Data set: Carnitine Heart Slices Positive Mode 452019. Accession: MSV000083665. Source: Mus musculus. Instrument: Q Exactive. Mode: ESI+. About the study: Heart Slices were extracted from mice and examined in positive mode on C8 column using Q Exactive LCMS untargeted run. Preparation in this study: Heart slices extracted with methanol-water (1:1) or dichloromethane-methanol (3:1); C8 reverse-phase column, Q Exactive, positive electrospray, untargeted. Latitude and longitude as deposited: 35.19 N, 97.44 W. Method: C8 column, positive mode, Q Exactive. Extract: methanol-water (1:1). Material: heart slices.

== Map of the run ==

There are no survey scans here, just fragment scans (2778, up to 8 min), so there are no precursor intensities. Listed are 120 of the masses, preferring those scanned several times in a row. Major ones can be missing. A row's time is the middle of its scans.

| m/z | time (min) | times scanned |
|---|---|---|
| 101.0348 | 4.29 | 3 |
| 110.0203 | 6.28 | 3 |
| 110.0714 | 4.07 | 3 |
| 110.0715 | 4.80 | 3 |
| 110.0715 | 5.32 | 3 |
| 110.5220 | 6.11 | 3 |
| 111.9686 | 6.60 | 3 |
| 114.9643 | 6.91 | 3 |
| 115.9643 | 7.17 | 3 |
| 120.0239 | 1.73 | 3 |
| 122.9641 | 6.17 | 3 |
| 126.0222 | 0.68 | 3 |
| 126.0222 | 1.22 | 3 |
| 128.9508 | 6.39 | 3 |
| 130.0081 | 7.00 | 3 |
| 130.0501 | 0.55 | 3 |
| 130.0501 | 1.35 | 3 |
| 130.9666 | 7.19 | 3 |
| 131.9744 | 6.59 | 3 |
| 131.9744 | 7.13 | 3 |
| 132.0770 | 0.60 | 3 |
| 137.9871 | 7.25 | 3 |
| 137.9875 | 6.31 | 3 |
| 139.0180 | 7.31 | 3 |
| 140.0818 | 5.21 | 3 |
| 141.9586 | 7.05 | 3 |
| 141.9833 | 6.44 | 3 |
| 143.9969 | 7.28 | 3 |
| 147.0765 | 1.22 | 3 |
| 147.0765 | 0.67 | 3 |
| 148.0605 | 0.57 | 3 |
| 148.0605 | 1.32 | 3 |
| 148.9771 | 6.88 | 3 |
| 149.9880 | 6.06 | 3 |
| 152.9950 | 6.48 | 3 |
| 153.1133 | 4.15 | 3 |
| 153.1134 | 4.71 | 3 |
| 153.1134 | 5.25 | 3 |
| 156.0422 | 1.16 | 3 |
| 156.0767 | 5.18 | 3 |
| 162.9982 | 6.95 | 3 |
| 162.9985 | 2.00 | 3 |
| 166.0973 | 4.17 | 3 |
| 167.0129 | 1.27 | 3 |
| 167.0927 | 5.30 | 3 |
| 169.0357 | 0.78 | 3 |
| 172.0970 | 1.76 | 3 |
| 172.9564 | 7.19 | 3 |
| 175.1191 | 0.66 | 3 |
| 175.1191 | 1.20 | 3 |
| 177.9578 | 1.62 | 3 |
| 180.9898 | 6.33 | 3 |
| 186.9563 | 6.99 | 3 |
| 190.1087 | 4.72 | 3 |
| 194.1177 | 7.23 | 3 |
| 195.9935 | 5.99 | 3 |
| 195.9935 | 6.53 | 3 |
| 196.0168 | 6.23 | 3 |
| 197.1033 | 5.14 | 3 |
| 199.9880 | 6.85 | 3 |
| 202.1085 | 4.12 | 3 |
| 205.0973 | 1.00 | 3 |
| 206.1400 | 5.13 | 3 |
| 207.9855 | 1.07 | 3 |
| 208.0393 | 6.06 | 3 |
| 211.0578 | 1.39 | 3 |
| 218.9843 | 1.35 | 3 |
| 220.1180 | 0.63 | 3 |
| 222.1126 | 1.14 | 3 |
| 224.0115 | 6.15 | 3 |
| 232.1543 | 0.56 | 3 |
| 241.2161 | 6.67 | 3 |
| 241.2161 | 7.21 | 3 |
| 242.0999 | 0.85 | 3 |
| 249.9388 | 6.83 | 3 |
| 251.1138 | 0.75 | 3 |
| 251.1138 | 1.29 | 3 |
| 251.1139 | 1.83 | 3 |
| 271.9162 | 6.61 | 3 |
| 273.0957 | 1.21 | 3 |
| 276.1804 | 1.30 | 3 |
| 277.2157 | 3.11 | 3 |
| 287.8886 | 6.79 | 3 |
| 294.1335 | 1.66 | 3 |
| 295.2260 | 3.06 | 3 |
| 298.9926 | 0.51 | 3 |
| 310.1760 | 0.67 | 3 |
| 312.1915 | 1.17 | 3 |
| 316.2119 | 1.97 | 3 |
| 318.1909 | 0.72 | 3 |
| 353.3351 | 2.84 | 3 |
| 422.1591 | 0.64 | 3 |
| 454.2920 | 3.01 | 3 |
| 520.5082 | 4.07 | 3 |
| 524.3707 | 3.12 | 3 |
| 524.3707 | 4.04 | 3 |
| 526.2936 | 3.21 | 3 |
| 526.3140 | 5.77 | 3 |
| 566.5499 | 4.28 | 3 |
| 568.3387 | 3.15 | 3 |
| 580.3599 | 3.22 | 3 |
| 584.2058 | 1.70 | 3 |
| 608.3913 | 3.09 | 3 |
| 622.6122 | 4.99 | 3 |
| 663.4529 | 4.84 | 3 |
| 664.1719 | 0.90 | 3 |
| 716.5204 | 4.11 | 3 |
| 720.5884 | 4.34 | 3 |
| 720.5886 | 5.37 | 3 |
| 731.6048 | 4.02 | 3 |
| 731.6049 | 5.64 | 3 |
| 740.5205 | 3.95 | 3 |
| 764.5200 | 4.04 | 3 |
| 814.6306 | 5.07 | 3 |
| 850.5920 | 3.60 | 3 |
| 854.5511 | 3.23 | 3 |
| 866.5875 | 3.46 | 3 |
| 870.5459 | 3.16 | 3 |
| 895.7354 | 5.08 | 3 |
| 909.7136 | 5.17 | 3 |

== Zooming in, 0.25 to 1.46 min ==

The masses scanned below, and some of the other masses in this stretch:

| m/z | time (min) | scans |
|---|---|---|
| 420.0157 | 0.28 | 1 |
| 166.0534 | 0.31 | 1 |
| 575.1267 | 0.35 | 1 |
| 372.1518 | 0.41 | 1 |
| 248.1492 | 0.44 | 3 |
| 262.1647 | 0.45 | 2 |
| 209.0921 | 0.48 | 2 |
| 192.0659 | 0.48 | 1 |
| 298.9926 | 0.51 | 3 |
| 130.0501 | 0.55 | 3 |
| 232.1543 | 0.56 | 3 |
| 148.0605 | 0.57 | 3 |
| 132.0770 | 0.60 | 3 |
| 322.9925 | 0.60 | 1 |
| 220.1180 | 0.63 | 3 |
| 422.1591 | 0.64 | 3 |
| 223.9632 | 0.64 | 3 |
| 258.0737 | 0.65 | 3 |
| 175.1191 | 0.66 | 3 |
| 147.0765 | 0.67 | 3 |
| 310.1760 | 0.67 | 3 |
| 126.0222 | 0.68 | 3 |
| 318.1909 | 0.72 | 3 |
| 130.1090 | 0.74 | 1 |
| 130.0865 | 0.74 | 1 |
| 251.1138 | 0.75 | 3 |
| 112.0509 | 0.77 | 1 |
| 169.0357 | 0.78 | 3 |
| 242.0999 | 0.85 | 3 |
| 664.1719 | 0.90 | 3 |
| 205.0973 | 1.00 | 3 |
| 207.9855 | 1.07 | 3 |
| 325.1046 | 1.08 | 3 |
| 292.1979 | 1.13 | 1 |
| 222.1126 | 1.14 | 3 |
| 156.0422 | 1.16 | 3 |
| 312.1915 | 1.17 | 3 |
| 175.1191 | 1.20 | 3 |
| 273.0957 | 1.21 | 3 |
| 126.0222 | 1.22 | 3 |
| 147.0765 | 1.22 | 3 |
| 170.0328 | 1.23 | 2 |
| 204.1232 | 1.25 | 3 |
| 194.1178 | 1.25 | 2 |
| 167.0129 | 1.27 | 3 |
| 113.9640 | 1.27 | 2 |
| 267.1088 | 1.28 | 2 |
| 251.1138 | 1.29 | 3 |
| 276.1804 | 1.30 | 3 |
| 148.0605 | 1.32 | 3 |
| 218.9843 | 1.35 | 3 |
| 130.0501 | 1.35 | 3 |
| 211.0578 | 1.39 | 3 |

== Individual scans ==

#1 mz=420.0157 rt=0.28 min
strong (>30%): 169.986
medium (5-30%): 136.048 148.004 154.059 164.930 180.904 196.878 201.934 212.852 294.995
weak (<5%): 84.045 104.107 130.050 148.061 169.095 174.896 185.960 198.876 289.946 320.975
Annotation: Likely inorganic or metal-containing ion.

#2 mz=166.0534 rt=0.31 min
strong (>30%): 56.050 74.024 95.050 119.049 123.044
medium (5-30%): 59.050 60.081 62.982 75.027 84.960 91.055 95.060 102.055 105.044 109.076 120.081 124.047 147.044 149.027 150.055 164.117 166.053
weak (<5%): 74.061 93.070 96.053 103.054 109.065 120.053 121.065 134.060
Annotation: Precursor loses NH3 to 149.027. Likely Methionine sulfoxide, C[S+]([O-])CCC(N)C(=O)O (C5H11NO3S, [M+H]+). Much of the strong signal is not assigned to this ion.

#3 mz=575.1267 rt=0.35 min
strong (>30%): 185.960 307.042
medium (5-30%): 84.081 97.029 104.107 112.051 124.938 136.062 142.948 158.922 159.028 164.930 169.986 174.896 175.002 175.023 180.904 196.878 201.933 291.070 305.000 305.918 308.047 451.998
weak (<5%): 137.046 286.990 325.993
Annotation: By mass alone: 112.051 C4H6N3O+, 104.107 C5H14NO+, 97.029 C5H5O2+, 84.081 C5H10N+. No confident formula. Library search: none.

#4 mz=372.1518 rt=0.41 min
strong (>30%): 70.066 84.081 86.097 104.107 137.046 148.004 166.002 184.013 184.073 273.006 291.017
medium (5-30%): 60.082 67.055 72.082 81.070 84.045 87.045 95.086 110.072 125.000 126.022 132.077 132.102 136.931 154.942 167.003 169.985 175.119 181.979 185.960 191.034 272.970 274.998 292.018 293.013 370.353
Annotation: By mass alone: 110.072 C5H8N3+, 104.107 C5H14NO+, 86.097 C5H12N+, 84.081 C5H10N+, 70.066 C4H8N+. No confident formula. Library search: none.

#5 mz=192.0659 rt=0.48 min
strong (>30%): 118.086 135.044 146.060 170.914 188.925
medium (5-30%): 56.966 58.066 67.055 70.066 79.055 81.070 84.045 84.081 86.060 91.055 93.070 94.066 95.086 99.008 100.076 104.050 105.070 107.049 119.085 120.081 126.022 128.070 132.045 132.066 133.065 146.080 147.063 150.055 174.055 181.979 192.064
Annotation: Precursor loses C2H2O to 150.055, CH2O2 to 146.060, C2H4O2 to 132.045. Ion formula probably C10H10NO3+.

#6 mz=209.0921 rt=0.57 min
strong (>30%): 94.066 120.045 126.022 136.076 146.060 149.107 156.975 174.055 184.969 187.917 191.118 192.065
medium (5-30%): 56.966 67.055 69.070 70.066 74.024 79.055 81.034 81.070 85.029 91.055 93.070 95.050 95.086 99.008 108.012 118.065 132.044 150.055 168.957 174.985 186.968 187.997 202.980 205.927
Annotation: Best structure, with high confidence: Kynurenine, Nc1ccccc1C(=O)CC(N)C(=O)O (C10H12N2O3, [M+H]+).
Possible structures for C10H12N2O3 [M+H]+ (probability): Kynurenine, Nc1ccccc1C(=O)CC(N)C(=O)O (94%); something else (6%)

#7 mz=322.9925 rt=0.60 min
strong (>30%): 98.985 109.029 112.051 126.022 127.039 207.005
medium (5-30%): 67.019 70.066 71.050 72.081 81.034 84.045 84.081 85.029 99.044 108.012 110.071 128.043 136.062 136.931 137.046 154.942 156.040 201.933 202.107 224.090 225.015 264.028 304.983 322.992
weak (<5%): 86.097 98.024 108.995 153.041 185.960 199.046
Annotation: By mass alone: 112.051 C4H6N3O+, 109.029 C6H5O2+, 84.081 C5H10N+, 81.034 C5H5O+, 67.019 C4H3O+. No confident formula. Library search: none.

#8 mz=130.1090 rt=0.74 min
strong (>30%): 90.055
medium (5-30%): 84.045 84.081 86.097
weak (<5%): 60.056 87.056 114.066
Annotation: By mass alone: 86.097 C5H12N+, 84.081 C5H10N+. No confident formula. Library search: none.

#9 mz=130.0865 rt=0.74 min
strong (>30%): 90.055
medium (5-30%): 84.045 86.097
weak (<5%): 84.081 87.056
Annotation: Precursor loses CO2 to 86.097, C2H6O to 84.045. Ion C6H12NO2+, likely [M+H]+ of C6H11NO2; structure open. Likely class: Carboxylic acids and derivatives.
Possible structures for C6H11NO2 [M+H]+ (probability): 2-(prop-1-en-2-ylamino)propanoic acid, C=C(C)NC(C)C(=O)O (17%); something else (83%)

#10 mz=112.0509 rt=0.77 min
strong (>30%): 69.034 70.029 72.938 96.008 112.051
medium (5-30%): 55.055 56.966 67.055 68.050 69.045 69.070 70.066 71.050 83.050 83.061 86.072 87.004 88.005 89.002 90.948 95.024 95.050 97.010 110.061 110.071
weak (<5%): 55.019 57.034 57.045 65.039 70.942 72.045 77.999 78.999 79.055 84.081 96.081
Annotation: Precursor loses NH3 to 95.024. Assigned product ions: 95.024 C4H3N2O+, 70.029 C3H4NO+, 69.045 C3H5N2+. Ion C4H6N3O+, likely [M+H]+ of C4H5N3O; structure open.

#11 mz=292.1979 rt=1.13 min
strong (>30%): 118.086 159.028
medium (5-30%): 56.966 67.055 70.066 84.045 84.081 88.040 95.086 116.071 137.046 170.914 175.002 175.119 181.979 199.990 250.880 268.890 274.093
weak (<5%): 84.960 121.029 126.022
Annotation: By mass alone: 118.086 C5H12NO2+, 84.081 C5H10N+, 84.045 C4H6NO+, 70.066 C4H8N+, 67.055 C5H7+. No confident formula. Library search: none.

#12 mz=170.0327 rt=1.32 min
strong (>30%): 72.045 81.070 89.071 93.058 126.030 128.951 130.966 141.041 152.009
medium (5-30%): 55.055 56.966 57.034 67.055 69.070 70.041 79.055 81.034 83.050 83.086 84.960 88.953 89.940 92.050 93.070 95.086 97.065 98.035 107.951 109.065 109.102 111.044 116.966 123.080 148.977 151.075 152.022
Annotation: Precursor loses H2O to 152.022. Ion formula probably C4H9KN3O2+. This ion alone may not settle the call.

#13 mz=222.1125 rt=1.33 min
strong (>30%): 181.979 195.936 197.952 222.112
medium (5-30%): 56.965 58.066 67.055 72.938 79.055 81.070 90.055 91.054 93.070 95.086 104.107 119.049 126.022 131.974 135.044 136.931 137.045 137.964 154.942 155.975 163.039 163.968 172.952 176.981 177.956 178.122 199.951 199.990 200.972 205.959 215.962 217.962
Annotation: Precursor loses C5H7NO3 to 93.070. Ion formula C12H16NO3+; adduct and structure open. This scan alone may not settle the call. Much of the strong signal is not assigned to this ion.

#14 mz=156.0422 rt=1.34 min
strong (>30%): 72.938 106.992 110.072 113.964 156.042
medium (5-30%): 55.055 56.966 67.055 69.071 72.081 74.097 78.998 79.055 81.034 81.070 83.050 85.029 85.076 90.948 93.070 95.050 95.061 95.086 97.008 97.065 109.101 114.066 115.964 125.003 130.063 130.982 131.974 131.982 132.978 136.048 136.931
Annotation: By mass alone: 95.050 C6H7O+, 83.050 C5H7O+, 81.034 C5H5O+, 79.055 C6H7+, 72.081 C4H10N+. No confident formula. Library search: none.

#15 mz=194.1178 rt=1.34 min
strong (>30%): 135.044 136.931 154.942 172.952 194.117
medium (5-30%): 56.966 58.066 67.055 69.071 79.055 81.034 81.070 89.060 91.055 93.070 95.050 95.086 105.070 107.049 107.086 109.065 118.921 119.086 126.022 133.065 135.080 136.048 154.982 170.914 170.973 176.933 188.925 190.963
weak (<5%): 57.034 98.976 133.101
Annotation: Precursor loses C3H9N to 135.044. Fragments: 135.044 C8H7O2+, 107.049 C7H7O+, 81.034 C5H5O+, 58.066 C3H8N+. Ion C11H16NO2+, likely [M+H]+ of C11H15NO2; structure open.

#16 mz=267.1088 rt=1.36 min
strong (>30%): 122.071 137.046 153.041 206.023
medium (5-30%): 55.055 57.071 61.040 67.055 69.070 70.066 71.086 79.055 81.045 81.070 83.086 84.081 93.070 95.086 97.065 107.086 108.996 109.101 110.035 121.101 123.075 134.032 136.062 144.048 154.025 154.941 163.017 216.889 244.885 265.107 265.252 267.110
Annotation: Ion C11H15N4O4+, likely [M+H]+ of C11H14N4O4; structure open.

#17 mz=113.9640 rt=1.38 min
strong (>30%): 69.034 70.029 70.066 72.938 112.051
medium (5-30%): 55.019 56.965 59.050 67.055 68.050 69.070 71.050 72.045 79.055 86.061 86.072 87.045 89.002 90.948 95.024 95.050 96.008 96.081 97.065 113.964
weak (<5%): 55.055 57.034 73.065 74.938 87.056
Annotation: No confident formula. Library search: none.

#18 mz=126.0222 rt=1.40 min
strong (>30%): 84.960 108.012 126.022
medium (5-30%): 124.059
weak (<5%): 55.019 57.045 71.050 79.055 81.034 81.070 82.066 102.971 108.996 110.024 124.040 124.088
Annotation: Precursor loses H2O to 108.012. Ion formula C2H8NO3S+; adduct and structure open.

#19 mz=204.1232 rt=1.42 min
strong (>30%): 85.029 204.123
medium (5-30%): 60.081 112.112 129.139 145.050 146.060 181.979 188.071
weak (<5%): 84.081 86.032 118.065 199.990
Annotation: Precursor loses C3H9N to 145.050. Peaks explained: 145.050 C6H9O4+, 112.112 C7H14N+, 85.029 C4H5O2+, 60.081 C3H10N+. Ion formula probably C9H18NO4+.

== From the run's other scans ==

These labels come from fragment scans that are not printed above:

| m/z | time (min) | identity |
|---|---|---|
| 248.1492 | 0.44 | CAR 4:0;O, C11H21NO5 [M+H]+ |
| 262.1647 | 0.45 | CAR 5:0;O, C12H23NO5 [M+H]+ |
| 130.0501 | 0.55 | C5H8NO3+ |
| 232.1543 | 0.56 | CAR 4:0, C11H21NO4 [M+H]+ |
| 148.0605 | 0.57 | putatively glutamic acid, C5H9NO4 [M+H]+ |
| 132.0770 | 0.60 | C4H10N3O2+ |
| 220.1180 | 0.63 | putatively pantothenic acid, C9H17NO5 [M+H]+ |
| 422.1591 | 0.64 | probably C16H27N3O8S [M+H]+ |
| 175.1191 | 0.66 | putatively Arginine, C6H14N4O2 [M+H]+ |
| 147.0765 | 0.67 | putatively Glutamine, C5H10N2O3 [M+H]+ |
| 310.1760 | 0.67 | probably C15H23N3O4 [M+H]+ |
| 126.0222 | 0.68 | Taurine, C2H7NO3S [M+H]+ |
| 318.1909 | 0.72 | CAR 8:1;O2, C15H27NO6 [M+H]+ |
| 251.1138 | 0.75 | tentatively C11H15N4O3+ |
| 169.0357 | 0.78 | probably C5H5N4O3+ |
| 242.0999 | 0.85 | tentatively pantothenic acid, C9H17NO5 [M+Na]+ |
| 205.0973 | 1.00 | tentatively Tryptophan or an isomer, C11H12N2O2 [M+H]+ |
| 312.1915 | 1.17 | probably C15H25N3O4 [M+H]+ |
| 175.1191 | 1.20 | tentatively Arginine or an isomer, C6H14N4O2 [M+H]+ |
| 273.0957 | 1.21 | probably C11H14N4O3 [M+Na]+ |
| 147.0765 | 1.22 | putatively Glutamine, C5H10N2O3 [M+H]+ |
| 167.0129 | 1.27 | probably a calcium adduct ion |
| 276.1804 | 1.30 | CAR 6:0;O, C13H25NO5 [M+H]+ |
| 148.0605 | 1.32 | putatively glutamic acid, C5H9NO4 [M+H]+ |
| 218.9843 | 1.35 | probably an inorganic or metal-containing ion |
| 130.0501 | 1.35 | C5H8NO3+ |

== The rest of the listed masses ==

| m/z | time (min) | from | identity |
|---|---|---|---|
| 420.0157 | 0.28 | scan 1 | probably an inorganic or metal-containing ion |
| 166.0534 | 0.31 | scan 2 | likely Methionine sulfoxide, C5H11NO3S [M+H]+ (the spectrum may be mixed) |
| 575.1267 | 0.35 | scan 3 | no label |
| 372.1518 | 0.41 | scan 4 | no label |
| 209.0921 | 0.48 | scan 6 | Kynurenine, C10H12N2O3 [M+H]+ |
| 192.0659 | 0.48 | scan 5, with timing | probably [M+H-NH3]+ of the molecule that gives 209.0921 (Kynurenine) |
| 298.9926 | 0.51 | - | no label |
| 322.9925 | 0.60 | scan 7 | no label |
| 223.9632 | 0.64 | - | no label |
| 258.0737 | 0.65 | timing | probably [M+K]+ of the molecule that gives 220.1180 (putatively pantothenic acid) |
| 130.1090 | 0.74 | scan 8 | no label |
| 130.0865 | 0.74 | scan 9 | probably C6H11NO2 [M+H]+ |
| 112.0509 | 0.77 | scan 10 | probably C4H5N3O [M+H]+ |
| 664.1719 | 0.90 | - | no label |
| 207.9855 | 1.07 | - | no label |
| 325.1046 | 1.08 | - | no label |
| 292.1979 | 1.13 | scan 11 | no label |
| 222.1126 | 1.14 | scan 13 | probably C12H16NO3+ (the spectrum may be mixed) |
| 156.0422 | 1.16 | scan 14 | no label |
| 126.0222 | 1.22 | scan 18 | probably C2H8NO3S+ |
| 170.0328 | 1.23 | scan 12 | tentatively C4H9KN3O2+ |
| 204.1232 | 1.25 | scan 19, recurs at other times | tentatively C9H18NO4+ (perhaps background, or a peak's tail) |
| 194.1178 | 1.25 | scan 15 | probably C11H15NO2 [M+H]+ |
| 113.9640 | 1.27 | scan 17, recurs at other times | no label (perhaps background, or a peak's tail) |
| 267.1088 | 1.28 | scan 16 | probably C11H14N4O4 [M+H]+ |
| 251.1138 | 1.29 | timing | probably [M+H]+ of the molecule that gives 273.0957 (C11H14N4O3) |
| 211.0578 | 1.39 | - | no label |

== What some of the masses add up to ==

- At 0.48 min, 2 masses probably come from one molecule, Kynurenine (C10H12N2O3): 209.0921 [M+H]+ and 192.0659 [M+H-NH3]+.
- At 0.63 min, 2 masses probably come from one molecule, putatively pantothenic acid (C9H17NO5): 220.1180 [M+H]+ and 258.0737 [M+K]+.
- At 1.21 min, 2 masses probably come from one molecule, C11H14N4O3: 273.0957 [M+Na]+ and 251.1138 [M+H]+.